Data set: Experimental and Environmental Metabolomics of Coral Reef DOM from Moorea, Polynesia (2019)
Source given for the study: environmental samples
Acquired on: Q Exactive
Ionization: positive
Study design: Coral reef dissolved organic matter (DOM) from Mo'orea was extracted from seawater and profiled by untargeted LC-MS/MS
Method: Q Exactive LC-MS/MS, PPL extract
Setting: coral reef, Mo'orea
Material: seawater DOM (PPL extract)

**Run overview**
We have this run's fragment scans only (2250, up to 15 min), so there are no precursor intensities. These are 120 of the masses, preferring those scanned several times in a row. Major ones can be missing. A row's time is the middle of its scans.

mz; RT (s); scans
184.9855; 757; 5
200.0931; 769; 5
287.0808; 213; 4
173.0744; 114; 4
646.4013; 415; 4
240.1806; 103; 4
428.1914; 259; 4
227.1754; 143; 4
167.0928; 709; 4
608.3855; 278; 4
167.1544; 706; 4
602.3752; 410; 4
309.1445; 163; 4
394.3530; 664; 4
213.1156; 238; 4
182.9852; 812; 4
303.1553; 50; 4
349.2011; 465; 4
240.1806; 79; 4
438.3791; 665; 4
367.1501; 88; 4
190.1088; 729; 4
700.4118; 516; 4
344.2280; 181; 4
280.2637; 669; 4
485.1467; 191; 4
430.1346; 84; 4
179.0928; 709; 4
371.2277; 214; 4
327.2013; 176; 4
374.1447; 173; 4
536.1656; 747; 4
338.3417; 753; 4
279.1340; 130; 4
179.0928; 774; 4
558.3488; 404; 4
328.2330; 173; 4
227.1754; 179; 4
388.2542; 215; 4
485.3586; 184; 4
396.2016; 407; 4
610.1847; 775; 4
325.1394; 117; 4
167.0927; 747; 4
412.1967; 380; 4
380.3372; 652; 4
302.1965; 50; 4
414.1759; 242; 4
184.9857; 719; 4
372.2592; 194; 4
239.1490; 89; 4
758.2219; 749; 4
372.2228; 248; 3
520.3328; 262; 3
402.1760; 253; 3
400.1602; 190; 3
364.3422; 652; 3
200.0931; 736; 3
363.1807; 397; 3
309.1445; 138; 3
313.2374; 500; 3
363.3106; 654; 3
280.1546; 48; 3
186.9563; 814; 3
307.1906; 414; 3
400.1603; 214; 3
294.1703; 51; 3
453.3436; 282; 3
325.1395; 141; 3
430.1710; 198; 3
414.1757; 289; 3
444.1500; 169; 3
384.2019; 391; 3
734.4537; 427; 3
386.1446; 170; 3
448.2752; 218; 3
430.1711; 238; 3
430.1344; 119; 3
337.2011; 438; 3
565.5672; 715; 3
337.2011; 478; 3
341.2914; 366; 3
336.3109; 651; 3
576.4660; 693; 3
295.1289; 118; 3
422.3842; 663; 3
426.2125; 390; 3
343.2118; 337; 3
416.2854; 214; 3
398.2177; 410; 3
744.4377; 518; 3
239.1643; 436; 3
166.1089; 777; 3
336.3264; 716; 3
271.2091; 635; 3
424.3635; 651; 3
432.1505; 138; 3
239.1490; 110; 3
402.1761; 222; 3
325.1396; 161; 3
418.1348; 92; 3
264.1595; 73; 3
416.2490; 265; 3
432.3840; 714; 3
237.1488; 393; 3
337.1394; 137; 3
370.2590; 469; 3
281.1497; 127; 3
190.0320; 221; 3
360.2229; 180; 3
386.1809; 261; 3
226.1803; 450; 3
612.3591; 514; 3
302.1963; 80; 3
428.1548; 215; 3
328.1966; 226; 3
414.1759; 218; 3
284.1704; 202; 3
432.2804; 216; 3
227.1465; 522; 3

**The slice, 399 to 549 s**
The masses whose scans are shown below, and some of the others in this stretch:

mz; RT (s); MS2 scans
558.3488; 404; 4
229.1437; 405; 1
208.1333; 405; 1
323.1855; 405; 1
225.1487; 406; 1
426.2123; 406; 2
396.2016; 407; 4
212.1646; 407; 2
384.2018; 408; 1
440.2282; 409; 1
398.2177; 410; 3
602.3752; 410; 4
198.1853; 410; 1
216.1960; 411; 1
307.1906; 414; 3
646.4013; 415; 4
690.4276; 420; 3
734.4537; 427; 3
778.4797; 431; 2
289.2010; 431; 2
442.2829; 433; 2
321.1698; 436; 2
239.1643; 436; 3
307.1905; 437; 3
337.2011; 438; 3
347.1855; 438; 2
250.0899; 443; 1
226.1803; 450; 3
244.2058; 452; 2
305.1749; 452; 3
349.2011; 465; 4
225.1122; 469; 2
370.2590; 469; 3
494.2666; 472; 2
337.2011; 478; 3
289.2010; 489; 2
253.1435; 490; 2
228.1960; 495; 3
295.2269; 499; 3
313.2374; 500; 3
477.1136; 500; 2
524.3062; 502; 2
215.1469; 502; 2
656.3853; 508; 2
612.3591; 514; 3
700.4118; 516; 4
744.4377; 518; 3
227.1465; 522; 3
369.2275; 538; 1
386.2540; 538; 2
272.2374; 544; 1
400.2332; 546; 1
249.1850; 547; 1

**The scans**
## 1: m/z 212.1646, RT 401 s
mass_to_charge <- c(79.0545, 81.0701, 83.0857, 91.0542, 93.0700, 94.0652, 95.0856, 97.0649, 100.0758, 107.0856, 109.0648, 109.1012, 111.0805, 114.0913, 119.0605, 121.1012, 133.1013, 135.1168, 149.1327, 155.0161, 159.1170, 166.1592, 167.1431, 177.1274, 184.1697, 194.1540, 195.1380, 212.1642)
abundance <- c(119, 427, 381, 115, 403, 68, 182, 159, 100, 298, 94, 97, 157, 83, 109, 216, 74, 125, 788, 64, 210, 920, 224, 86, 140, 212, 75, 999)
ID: Ion formula C12H22NO2+; adduct and structure open. Confidence 1.00.
Assigned peaks: m/z 212.1642 precursor | m/z 195.1380 C12H19O2+ (NH3 lost) | m/z 194.1540 C12H20NO+ (H2O lost) | m/z 184.1697 C11H22NO+ (CO lost) | m/z 177.1274 C12H17O+ (H2O + NH3 lost) | m/z 167.1431 C11H19O+ (CH3NO lost) | m/z 166.1592 C11H20N+ (CH2O2 lost) | m/z 159.1170 C12H15+ (2 H2O + NH3 lost) | m/z 149.1327 C11H17+ (CH5NO2 lost) | m/z 135.1168 C10H15+ (C2H7NO2 lost) | m/z 133.1013 C10H13+ | m/z 121.1012 C9H13+ (C3H9NO2 lost) | m/z 114.0913 C6H12NO+ (C6H10O lost) | m/z 111.0805 C7H11O+ | m/z 109.1012 C8H13+ | m/z 109.0648 C7H9O+ | m/z 107.0856 C8H11+ | m/z 100.0758 C5H10NO+ | m/z 97.0649 C6H9O+ | m/z 95.0856 C7H11+ | m/z 94.0652 C6H8N+ | m/z 93.0700 C7H9+ | m/z 91.0542 C7H7+ | m/z 83.0857 C6H11+ | m/z 81.0701 C6H9+ | m/z 79.0545 C6H7+

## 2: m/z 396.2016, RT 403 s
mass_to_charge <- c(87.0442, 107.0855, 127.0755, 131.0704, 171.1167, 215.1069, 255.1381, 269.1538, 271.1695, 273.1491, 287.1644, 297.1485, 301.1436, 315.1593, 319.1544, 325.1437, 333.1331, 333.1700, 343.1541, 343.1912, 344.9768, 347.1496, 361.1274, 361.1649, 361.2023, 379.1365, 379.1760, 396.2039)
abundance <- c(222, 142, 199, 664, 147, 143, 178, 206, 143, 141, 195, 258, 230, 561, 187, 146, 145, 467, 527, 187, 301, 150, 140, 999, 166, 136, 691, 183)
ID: Likely formula C20H26O7 ([M+NH4]+, ion C20H30NO7+). Confidence 0.97.
Assigned peaks: m/z 396.2039 precursor | m/z 379.1760 C20H27O7+ (NH3 lost) | m/z 361.1649 C20H25O6+ (H2O + NH3 lost) | m/z 347.1496 C19H23O6+ | m/z 343.1541 C20H23O5+ (2 H2O + NH3 lost) | m/z 333.1700 C19H25O5+ (CH5NO2 lost) | m/z 333.1331 C18H21O6+ | m/z 325.1437 C20H21O4+ | m/z 319.1544 C18H23O5+ (C2H7NO2 lost) | m/z 315.1593 C19H23O4+ | m/z 301.1436 C18H21O4+ | m/z 297.1485 C19H21O3+ | m/z 287.1644 C18H23O3+ | m/z 273.1491 C17H21O3+ | m/z 271.1695 C18H23O2+ | m/z 269.1538 C18H21O2+ | m/z 255.1381 C17H19O2+ | m/z 215.1069 C14H15O2+ | m/z 171.1167 C13H15+ | m/z 131.0704 C6H11O3+ | m/z 127.0755 C7H11O2+ | m/z 107.0855 C8H11+ | m/z 87.0442 C4H7O2+

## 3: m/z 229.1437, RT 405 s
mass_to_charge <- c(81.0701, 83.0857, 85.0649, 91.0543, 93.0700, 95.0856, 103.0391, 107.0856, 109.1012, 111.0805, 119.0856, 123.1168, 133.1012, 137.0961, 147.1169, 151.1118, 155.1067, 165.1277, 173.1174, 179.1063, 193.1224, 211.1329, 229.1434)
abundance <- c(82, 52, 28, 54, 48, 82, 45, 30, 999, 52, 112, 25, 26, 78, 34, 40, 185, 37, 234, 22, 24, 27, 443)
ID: Likely formula C12H20O4 ([M+H]+, ion C12H21O4+). Confidence 0.91.
Assigned peaks: m/z 229.1434 precursor | m/z 173.1174 C9H17O3+ (C3H4O lost) | m/z 155.1067 C9H15O2+ (C3H6O2 lost) | m/z 151.1118 C10H15O+ (C2H6O3 lost) | m/z 137.0961 C9H13O+ (C3H8O3 lost) | m/z 119.0856 C9H11+ | m/z 111.0805 C7H11O+ | m/z 109.1012 C8H13+ | m/z 103.0391 C4H7O3+ | m/z 95.0856 C7H11+ | m/z 93.0700 C7H9+ | m/z 91.0543 C7H7+ | m/z 83.0857 C6H11+ | m/z 81.0701 C6H9+

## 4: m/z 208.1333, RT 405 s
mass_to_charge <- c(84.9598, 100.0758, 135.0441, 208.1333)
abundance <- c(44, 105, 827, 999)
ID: Ion formula C12H18NO2+; adduct and structure open. Confidence 1.00.
Assigned peaks: m/z 208.1333 precursor | m/z 135.0441 C8H7O2+ (C4H11N lost) | m/z 100.0758 C5H10NO+

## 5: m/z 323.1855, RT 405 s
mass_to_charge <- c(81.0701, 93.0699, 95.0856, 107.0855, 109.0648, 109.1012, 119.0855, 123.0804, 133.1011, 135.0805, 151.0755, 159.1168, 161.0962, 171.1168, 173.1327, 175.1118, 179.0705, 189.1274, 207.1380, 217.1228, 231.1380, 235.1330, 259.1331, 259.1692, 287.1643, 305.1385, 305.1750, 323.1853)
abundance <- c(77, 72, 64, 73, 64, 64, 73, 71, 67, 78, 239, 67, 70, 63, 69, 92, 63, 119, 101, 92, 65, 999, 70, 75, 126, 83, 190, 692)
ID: Ion formula C18H27O5+; adduct and structure open. Confidence 1.00.
Assigned peaks: m/z 323.1853 precursor | m/z 305.1750 C18H25O4+ (H2O lost) | m/z 287.1643 C18H23O3+ (2 H2O lost) | m/z 259.1692 C17H23O2+ (CH2O2 + H2O lost) | m/z 259.1331 C16H19O3+ | m/z 235.1330 C14H19O3+ (C4H8O2 lost) | m/z 231.1380 C15H19O2+ (C3H8O3 lost) | m/z 217.1228 C14H17O2+ | m/z 207.1380 C13H19O2+ | m/z 189.1274 C13H17O+ | m/z 179.0705 C10H11O3+ | m/z 175.1118 C12H15O+ | m/z 173.1327 C13H17+ | m/z 171.1168 C13H15+ | m/z 161.0962 C11H13O+ | m/z 159.1168 C12H15+ | m/z 151.0755 C9H11O2+ | m/z 135.0805 C9H11O+ | m/z 133.1011 C10H13+ | m/z 123.0804 C8H11O+ | m/z 119.0855 C9H11+ | m/z 109.1012 C8H13+ | m/z 109.0648 C7H9O+ | m/z 107.0855 C8H11+ | m/z 95.0856 C7H11+ | m/z 93.0699 C7H9+ | m/z 81.0701 C6H9+

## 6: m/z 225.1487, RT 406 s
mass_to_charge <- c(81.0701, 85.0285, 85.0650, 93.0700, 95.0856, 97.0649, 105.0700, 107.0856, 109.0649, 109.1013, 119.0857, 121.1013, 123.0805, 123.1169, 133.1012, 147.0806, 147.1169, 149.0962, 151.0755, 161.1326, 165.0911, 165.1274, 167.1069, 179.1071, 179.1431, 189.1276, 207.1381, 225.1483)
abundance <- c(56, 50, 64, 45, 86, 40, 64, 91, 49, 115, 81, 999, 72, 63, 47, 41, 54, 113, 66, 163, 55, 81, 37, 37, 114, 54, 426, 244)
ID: Likely formula C13H20O3 ([M+H]+, ion C13H21O3+). Confidence 0.93.
Assigned peaks: m/z 225.1483 precursor | m/z 207.1381 C13H19O2+ (H2O lost) | m/z 189.1276 C13H17O+ (2 H2O lost) | m/z 179.1431 C12H19O+ (CH2O2 lost) | m/z 165.1274 C11H17O+ (C2H4O2 lost) | m/z 165.0911 C10H13O2+ (C3H8O lost) | m/z 161.1326 C12H17+ (CH2O2 + H2O lost) | m/z 151.0755 C9H11O2+ (C4H10O lost) | m/z 149.0962 C10H13O+ (C3H8O2 lost) | m/z 147.1169 C11H15+ (C2H6O3 lost) | m/z 147.0806 C10H11O+ | m/z 133.1012 C10H13+ (C3H8O3 lost) | m/z 123.1169 C9H15+ | m/z 123.0805 C8H11O+ | m/z 121.1013 C9H13+ | m/z 119.0857 C9H11+ | m/z 109.1013 C8H13+ | m/z 109.0649 C7H9O+ | m/z 107.0856 C8H11+ | m/z 105.0700 C8H9+ | m/z 95.0856 C7H11+ | m/z 93.0700 C7H9+ | m/z 85.0650 C5H9O+ | m/z 85.0285 C4H5O2+ | m/z 81.0701 C6H9+

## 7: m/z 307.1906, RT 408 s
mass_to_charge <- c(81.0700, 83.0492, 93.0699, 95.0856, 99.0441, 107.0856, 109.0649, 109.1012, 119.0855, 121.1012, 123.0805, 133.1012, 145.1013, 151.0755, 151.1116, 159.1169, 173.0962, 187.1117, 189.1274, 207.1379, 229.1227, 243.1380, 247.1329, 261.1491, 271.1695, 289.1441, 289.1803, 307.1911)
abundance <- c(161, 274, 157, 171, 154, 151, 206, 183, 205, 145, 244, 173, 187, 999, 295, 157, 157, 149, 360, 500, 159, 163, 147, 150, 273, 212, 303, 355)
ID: Ion formula C18H27O4+; adduct and structure open. Confidence 1.00.
Assigned peaks: m/z 307.1911 precursor | m/z 289.1803 C18H25O3+ (H2O lost) | m/z 271.1695 C18H23O2+ (2 H2O lost) | m/z 261.1491 C16H21O3+ (C2H6O lost) | m/z 247.1329 C15H19O3+ (C3H8O lost) | m/z 243.1380 C16H19O2+ | m/z 229.1227 C15H17O2+ | m/z 207.1379 C13H19O2+ | m/z 189.1274 C13H17O+ | m/z 187.1117 C13H15O+ | m/z 173.0962 C12H13O+ | m/z 159.1169 C12H15+ | m/z 151.1116 C10H15O+ | m/z 151.0755 C9H11O2+ | m/z 145.1013 C11H13+ | m/z 133.1012 C10H13+ | m/z 123.0805 C8H11O+ | m/z 121.1012 C9H13+ | m/z 119.0855 C9H11+ | m/z 109.1012 C8H13+ | m/z 109.0649 C7H9O+ | m/z 107.0856 C8H11+ | m/z 99.0441 C5H7O2+ | m/z 95.0856 C7H11+ | m/z 93.0699 C7H9+ | m/z 83.0492 C5H7O+ | m/z 81.0700 C6H9+

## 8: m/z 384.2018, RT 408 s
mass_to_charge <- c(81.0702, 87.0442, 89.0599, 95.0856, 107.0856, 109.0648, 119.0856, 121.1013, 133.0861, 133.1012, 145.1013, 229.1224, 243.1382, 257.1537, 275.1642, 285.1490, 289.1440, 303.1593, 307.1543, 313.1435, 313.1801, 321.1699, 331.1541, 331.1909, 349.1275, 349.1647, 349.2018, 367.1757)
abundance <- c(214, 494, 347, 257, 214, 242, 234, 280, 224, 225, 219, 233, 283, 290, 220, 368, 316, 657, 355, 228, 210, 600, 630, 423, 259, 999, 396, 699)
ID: Likely formula C19H26O7 ([M+NH4]+, ion C19H30NO7+). Confidence 0.96.
Assigned peaks: m/z 367.1757 C19H27O7+ (NH3 lost) | m/z 349.1647 C19H25O6+ (H2O + NH3 lost) | m/z 331.1541 C19H23O5+ (2 H2O + NH3 lost) | m/z 321.1699 C18H25O5+ (CH5NO2 lost) | m/z 313.1435 C19H21O4+ | m/z 307.1543 C17H23O5+ (C2H7NO2 lost) | m/z 303.1593 C18H23O4+ | m/z 289.1440 C17H21O4+ | m/z 285.1490 C18H21O3+ | m/z 275.1642 C17H23O3+ | m/z 257.1537 C17H21O2+ | m/z 243.1382 C16H19O2+ | m/z 145.1013 C11H13+ | m/z 133.1012 C10H13+ | m/z 133.0861 C6H13O3+ | m/z 121.1013 C9H13+ | m/z 119.0856 C9H11+ | m/z 109.0648 C7H9O+ | m/z 107.0856 C8H11+ | m/z 95.0856 C7H11+ | m/z 89.0599 C4H9O2+ | m/z 87.0442 C4H7O2+ | m/z 81.0702 C6H9+

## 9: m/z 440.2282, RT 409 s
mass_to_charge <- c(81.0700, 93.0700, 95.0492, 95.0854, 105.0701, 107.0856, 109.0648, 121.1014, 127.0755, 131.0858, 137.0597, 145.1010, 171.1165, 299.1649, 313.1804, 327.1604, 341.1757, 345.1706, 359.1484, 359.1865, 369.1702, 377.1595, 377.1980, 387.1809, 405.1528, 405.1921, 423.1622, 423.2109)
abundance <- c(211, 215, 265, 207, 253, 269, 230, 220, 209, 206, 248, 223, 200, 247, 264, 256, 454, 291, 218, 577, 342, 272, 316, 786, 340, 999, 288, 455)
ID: Likely formula C22H30O8 ([M+NH4]+, ion C22H34NO8+). Confidence 0.97.
Assigned peaks: m/z 405.1921 C22H29O7+ (H2O + NH3 lost) | m/z 387.1809 C22H27O6+ (2 H2O + NH3 lost) | m/z 377.1595 C20H25O7+ | m/z 369.1702 C22H25O5+ | m/z 359.1865 C21H27O5+ | m/z 359.1484 C20H23O6+ | m/z 345.1706 C20H25O5+ | m/z 341.1757 C21H25O4+ | m/z 313.1804 C20H25O3+ | m/z 299.1649 C19H23O3+ | m/z 171.1165 C13H15+ | m/z 145.1010 C11H13+ | m/z 137.0597 C8H9O2+ | m/z 131.0858 C10H11+ | m/z 127.0755 C7H11O2+ | m/z 121.1014 C9H13+ | m/z 109.0648 C7H9O+ | m/z 107.0856 C8H11+ | m/z 105.0701 C8H9+ | m/z 95.0854 C7H11+ | m/z 95.0492 C6H7O+ | m/z 93.0700 C7H9+ | m/z 81.0700 C6H9+

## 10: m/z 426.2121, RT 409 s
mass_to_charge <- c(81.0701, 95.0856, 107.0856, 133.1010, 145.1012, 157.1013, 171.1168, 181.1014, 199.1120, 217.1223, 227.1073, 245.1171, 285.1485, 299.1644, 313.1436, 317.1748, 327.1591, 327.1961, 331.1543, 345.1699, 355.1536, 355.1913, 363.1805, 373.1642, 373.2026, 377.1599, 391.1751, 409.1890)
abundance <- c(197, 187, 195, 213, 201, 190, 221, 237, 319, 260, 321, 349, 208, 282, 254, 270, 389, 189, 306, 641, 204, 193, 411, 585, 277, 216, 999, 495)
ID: Likely formula C21H28O8 ([M+NH4]+, ion C21H32NO8+). Confidence 0.96.
Assigned peaks: m/z 391.1751 C21H27O7+ (H2O + NH3 lost) | m/z 377.1599 C20H25O7+ | m/z 373.1642 C21H25O6+ (2 H2O + NH3 lost) | m/z 363.1805 C20H27O6+ (CH5NO2 lost) | m/z 355.1536 C21H23O5+ | m/z 345.1699 C20H25O5+ | m/z 331.1543 C19H23O5+ | m/z 327.1591 C20H23O4+ | m/z 317.1748 C19H25O4+ | m/z 313.1436 C19H21O4+ | m/z 299.1644 C19H23O3+ | m/z 285.1485 C18H21O3+ | m/z 245.1171 C15H17O3+ | m/z 227.1073 C15H15O2+ | m/z 217.1223 C14H17O2+ | m/z 199.1120 C14H15O+ | m/z 181.1014 C14H13+ | m/z 171.1168 C13H15+ | m/z 157.1013 C12H13+ | m/z 145.1012 C11H13+ | m/z 133.1010 C10H13+ | m/z 107.0856 C8H11+ | m/z 95.0856 C7H11+ | m/z 81.0701 C6H9+

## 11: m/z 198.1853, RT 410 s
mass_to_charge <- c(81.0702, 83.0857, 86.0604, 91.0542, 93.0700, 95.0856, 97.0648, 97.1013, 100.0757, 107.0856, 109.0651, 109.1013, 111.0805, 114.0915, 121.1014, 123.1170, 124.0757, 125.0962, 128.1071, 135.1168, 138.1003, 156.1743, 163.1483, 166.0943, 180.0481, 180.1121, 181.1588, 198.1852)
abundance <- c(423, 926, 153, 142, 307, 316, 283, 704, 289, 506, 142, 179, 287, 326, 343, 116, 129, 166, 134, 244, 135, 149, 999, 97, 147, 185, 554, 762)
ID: Level 3: related to the [M+H-H2O]+ ion of 3-hydroxylauric acid, CCCCCCCCCC(O)CC(=O)O, with +HN -O (-0.9840 Da). Ion formula C12H24NO+. Likely change: O replaced by NH (such as acid to amide). Treat the relationship as a lead only.
Assigned peaks: m/z 198.1852 precursor | m/z 181.1588 C12H21O+ (NH3 lost) | m/z 163.1483 C12H19+ (H2O + NH3 lost) | m/z 135.1168 C10H15+ | m/z 128.1071 C7H14NO+ (C5H10 lost) | m/z 125.0962 C8H13O+ (C4H11N lost) | m/z 123.1170 C9H15+ (C3H9NO lost) | m/z 121.1014 C9H13+ | m/z 114.0915 C6H12NO+ (C6H12 lost) | m/z 111.0805 C7H11O+ (C5H13N lost) | m/z 109.1013 C8H13+ (C4H11NO lost) | m/z 107.0856 C8H11+ | m/z 100.0757 C5H10NO+ (C7H14 lost) | m/z 97.1013 C7H13+ | m/z 97.0648 C6H9O+ | m/z 95.0856 C7H11+ | m/z 93.0700 C7H9+ | m/z 86.0604 C4H8NO+ | m/z 83.0857 C6H11+ | m/z 81.0702 C6H9+

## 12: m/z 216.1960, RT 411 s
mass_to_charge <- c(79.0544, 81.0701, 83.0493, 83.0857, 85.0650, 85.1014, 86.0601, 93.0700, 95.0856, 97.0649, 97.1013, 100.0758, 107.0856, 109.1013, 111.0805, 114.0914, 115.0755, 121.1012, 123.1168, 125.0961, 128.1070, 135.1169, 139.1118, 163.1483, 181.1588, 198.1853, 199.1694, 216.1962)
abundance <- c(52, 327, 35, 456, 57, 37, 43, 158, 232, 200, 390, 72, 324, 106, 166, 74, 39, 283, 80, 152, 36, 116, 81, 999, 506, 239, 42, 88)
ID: Ion formula C12H26NO2+; adduct and structure open. Confidence 1.00.
Assigned peaks: m/z 216.1962 precursor | m/z 199.1694 C12H23O2+ (NH3 lost) | m/z 198.1853 C12H24NO+ (H2O lost) | m/z 181.1588 C12H21O+ (H2O + NH3 lost) | m/z 163.1483 C12H19+ (2 H2O + NH3 lost) | m/z 139.1118 C9H15O+ | m/z 135.1169 C10H15+ | m/z 123.1168 C9H15+ | m/z 121.1012 C9H13+ | m/z 114.0914 C6H12NO+ | m/z 111.0805 C7H11O+ | m/z 109.1013 C8H13+ | m/z 107.0856 C8H11+ | m/z 100.0758 C5H10NO+ | m/z 97.1013 C7H13+ | m/z 97.0649 C6H9O+ | m/z 95.0856 C7H11+ | m/z 93.0700 C7H9+ | m/z 86.0601 C4H8NO+ | m/z 85.0650 C5H9O+ | m/z 83.0857 C6H11+ | m/z 81.0701 C6H9+ | m/z 79.0544 C6H7+

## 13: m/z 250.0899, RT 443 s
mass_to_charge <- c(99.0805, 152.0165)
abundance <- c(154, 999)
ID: Likely formula C13H15NO2S ([M+H]+, ion C13H16NO2S+). Confidence 0.86.
Assigned peaks: m/z 152.0165 C7H6NOS+ (C6H10O lost) | m/z 99.0805 C6H11O+

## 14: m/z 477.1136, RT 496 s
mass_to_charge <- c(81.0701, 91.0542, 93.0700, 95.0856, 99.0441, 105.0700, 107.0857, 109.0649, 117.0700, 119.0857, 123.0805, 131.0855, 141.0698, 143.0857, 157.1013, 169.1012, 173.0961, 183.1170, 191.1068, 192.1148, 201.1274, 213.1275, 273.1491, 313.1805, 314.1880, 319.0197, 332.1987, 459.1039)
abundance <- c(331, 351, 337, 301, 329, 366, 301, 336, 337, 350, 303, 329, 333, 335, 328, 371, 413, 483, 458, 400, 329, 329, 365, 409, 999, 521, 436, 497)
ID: Mass differences fit H2O to 459.1039. Fragments with one fitting formula: 169.1012 C13H13+, 157.1013 C12H13+, 143.0857 C11H11+, 141.0698 C11H9+, 131.0855 C10H11+, 123.0805 C8H11O+, 119.0857 C9H11+, 117.0700 C9H9+, 109.0649 C7H9O+, 107.0857 C8H11+, 105.0700 C8H9+, 99.0441 C5H7O2+, 95.0856 C7H11+, 93.0700 C7H9+, 91.0542 C7H7+, 81.0701 C6H9+. Often a marker: 91.0542 (benzyl or tropylium); isomers are possible.

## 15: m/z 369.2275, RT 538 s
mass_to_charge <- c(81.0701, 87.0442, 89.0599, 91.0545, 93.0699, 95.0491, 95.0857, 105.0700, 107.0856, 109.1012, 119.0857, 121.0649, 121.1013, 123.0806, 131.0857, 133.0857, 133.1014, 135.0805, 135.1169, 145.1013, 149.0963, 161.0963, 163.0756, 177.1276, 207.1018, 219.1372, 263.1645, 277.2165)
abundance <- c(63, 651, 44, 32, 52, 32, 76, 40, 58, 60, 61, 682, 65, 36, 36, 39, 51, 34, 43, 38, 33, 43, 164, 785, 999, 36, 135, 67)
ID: Tentatively Cc1cc(CCC(=O)OCCOCCOCCO)cc(C(C)(C)C)c1O (C20H32O6, [M+H]+). Confidence 0.70.
Structure candidates for C20H32O6 [M+H]+, most likely first: 70% Cc1cc(CCC(=O)OCCOCCOCCO)cc(C(C)(C)C)c1O | 30% something else
Assigned peaks: m/z 277.2165 C18H29O2+ (C2H4O4 lost) | m/z 263.1645 C16H23O3+ | m/z 207.1018 C12H15O3+ | m/z 177.1276 C12H17O+ | m/z 163.0756 C10H11O2+ | m/z 161.0963 C11H13O+ | m/z 135.1169 C10H15+ | m/z 133.1014 C10H13+ | m/z 121.1013 C9H13+ | m/z 121.0649 C8H9O+ | m/z 119.0857 C9H11+ | m/z 109.1012 C8H13+ | m/z 107.0856 C8H11+ | m/z 95.0857 C7H11+ | m/z 93.0699 C7H9+ | m/z 89.0599 C4H9O2+ | m/z 87.0442 C4H7O2+ | m/z 81.0701 C6H9+

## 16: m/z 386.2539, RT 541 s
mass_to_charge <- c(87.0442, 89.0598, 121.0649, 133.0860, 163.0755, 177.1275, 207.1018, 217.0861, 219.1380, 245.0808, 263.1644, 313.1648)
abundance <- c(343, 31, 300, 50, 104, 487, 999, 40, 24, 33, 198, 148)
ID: Elutes with scan 15, and the two masses fit one molecule, C20H32O6, as [M+H]+ there and [M+NH4]+ here. [M+NH4]+ of C20H32O6, probably Cc1cc(CCC(=O)OCCOCCOCCO)cc(C(C)(C)C)c1O. Confidence 0.79. Likely class: Benzene and substituted derivatives.
Structure candidates for C20H32O6 [M+NH4]+, most likely first: 79% Cc1cc(CCC(=O)OCCOCCOCCO)cc(C(C)(C)C)c1O | 21% something else
Assigned peaks: m/z 313.1648 C16H25O6+ from *c1cc(CCC(=O)OCCOCCOCCO)cc(C)c1O | m/z 207.1018 C12H15O3+ | m/z 177.1275 C12H17O+ from *Cc1cc(C)c(O)c(C(C)(C)C)c1 | m/z 163.0755 C10H11O2+ | m/z 133.0860 C6H13O3+ from *CCOCCOCCO | m/z 121.0649 C8H9O+ | m/z 87.0442 C4H7O2+

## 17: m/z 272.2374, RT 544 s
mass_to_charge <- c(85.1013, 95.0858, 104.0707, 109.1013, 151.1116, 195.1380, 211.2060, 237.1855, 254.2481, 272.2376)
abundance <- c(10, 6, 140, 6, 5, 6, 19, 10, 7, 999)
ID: Fragments with one fitting formula: 85.1013 C6H13+.

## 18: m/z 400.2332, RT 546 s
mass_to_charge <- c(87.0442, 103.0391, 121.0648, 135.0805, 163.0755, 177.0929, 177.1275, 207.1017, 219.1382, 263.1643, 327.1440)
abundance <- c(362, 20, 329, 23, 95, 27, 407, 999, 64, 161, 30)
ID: Likely formula C20H30O7 ([M+NH4]+, ion C20H34NO7+). Confidence 0.77. Likely class: Benzene and substituted derivatives.
Structure candidates for C20H30O7 [M+NH4]+, most likely first: 10% Cc1cc(CCC(=O)OCCOCCOCC(=O)O)cc(C(C)(C)C)c1O (in silico) | 90% something else
Assigned peaks: m/z 263.1643 C16H23O3+ | m/z 219.1382 C14H19O2+ | m/z 207.1017 C12H15O3+ | m/z 177.1275 C12H17O+ | m/z 163.0755 C10H11O2+ | m/z 121.0648 C8H9O+ | m/z 87.0442 C4H7O2+

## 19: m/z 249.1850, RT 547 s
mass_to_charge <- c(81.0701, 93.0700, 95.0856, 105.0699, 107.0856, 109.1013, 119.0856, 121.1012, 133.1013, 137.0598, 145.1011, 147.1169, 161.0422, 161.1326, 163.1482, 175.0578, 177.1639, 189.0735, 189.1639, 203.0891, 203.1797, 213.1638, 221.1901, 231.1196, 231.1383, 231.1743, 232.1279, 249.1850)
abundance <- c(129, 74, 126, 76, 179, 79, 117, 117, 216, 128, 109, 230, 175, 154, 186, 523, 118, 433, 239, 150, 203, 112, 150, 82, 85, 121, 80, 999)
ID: Ion formula C16H25O2+; adduct and structure open. Confidence 1.00.
Assigned peaks: m/z 249.1850 precursor | m/z 231.1743 C16H23O+ (H2O lost) | m/z 221.1901 C15H25O+ (CO lost) | m/z 213.1638 C16H21+ (2 H2O lost) | m/z 203.1797 C15H23+ (CH2O2 lost) | m/z 189.1639 C14H21+ (C2H4O2 lost) | m/z 177.1639 C13H21+ (C3H4O2 lost) | m/z 163.1482 C12H19+ (C4H6O2 lost) | m/z 161.1326 C12H17+ (C4H8O2 lost) | m/z 147.1169 C11H15+ | m/z 145.1011 C11H13+ | m/z 137.0598 C8H9O2+ | m/z 133.1013 C10H13+ | m/z 121.1012 C9H13+ | m/z 119.0856 C9H11+ | m/z 109.1013 C8H13+ | m/z 107.0856 C8H11+ | m/z 105.0699 C8H9+ | m/z 95.0856 C7H11+ | m/z 93.0700 C7H9+ | m/z 81.0701 C6H9+

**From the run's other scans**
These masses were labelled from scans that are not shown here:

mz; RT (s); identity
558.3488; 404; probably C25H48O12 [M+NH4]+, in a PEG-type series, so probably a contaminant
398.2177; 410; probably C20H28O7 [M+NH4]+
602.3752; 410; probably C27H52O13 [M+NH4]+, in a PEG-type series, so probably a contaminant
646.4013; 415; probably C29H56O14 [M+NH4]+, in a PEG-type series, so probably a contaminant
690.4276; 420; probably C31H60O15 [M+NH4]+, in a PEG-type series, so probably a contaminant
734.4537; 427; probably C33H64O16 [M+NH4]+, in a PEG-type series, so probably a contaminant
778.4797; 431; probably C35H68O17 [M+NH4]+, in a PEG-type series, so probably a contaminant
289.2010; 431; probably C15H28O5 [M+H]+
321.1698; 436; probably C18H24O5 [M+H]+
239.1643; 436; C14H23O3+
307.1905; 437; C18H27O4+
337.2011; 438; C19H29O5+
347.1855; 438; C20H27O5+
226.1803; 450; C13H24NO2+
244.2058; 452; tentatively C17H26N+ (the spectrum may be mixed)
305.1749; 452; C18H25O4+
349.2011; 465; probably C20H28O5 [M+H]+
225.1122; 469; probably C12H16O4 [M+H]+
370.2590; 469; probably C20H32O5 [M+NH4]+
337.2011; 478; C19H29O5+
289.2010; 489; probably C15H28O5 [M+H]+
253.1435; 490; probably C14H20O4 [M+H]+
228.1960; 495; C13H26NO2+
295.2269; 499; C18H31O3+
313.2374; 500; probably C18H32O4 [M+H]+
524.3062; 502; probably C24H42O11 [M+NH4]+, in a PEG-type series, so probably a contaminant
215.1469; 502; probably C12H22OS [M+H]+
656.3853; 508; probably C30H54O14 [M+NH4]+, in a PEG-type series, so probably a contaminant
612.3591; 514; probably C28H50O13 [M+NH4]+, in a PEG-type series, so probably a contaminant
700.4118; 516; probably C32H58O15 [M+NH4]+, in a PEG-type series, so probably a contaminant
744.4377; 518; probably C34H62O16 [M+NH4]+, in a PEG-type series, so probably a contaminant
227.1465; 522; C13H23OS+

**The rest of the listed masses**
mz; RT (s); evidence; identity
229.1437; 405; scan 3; probably C12H20O4 [M+H]+
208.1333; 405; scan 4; C12H18NO2+
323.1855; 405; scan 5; C18H27O5+
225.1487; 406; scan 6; probably C13H20O3 [M+H]+
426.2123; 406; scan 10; probably C21H28O8 [M+NH4]+
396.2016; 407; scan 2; probably C20H26O7 [M+NH4]+
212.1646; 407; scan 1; C12H22NO2+
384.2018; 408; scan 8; probably C19H26O7 [M+NH4]+
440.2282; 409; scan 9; probably C22H30O8 [M+NH4]+
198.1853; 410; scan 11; C12H24NO+
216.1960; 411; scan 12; C12H26NO2+
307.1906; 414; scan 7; C18H27O4+
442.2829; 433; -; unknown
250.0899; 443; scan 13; probably C13H15NO2S [M+H]+
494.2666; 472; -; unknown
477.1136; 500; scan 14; unknown
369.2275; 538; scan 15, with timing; probably [M+H]+ of the molecule that gives 386.2540 (likely Cc1cc(CCC(=O)OCCOCCOCCO)cc(C(C)(C)C)c1O), usually a lab contaminant
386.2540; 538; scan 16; likely Cc1cc(CCC(=O)OCCOCCOCCO)cc(C(C)(C)C)c1O, C20H32O6 [M+NH4]+, usually a lab contaminant
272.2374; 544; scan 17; unknown
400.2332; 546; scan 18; probably C20H30O7 [M+NH4]+
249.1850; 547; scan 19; C16H25O2+

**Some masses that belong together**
- At 538 s, 2 masses probably come from one molecule, likely Cc1cc(CCC(=O)OCCOCCOCCO)cc(C(C)(C)C)c1O (C20H32O6), usually a lab contaminant: 386.2540 [M+NH4]+ and 369.2275 [M+H]+.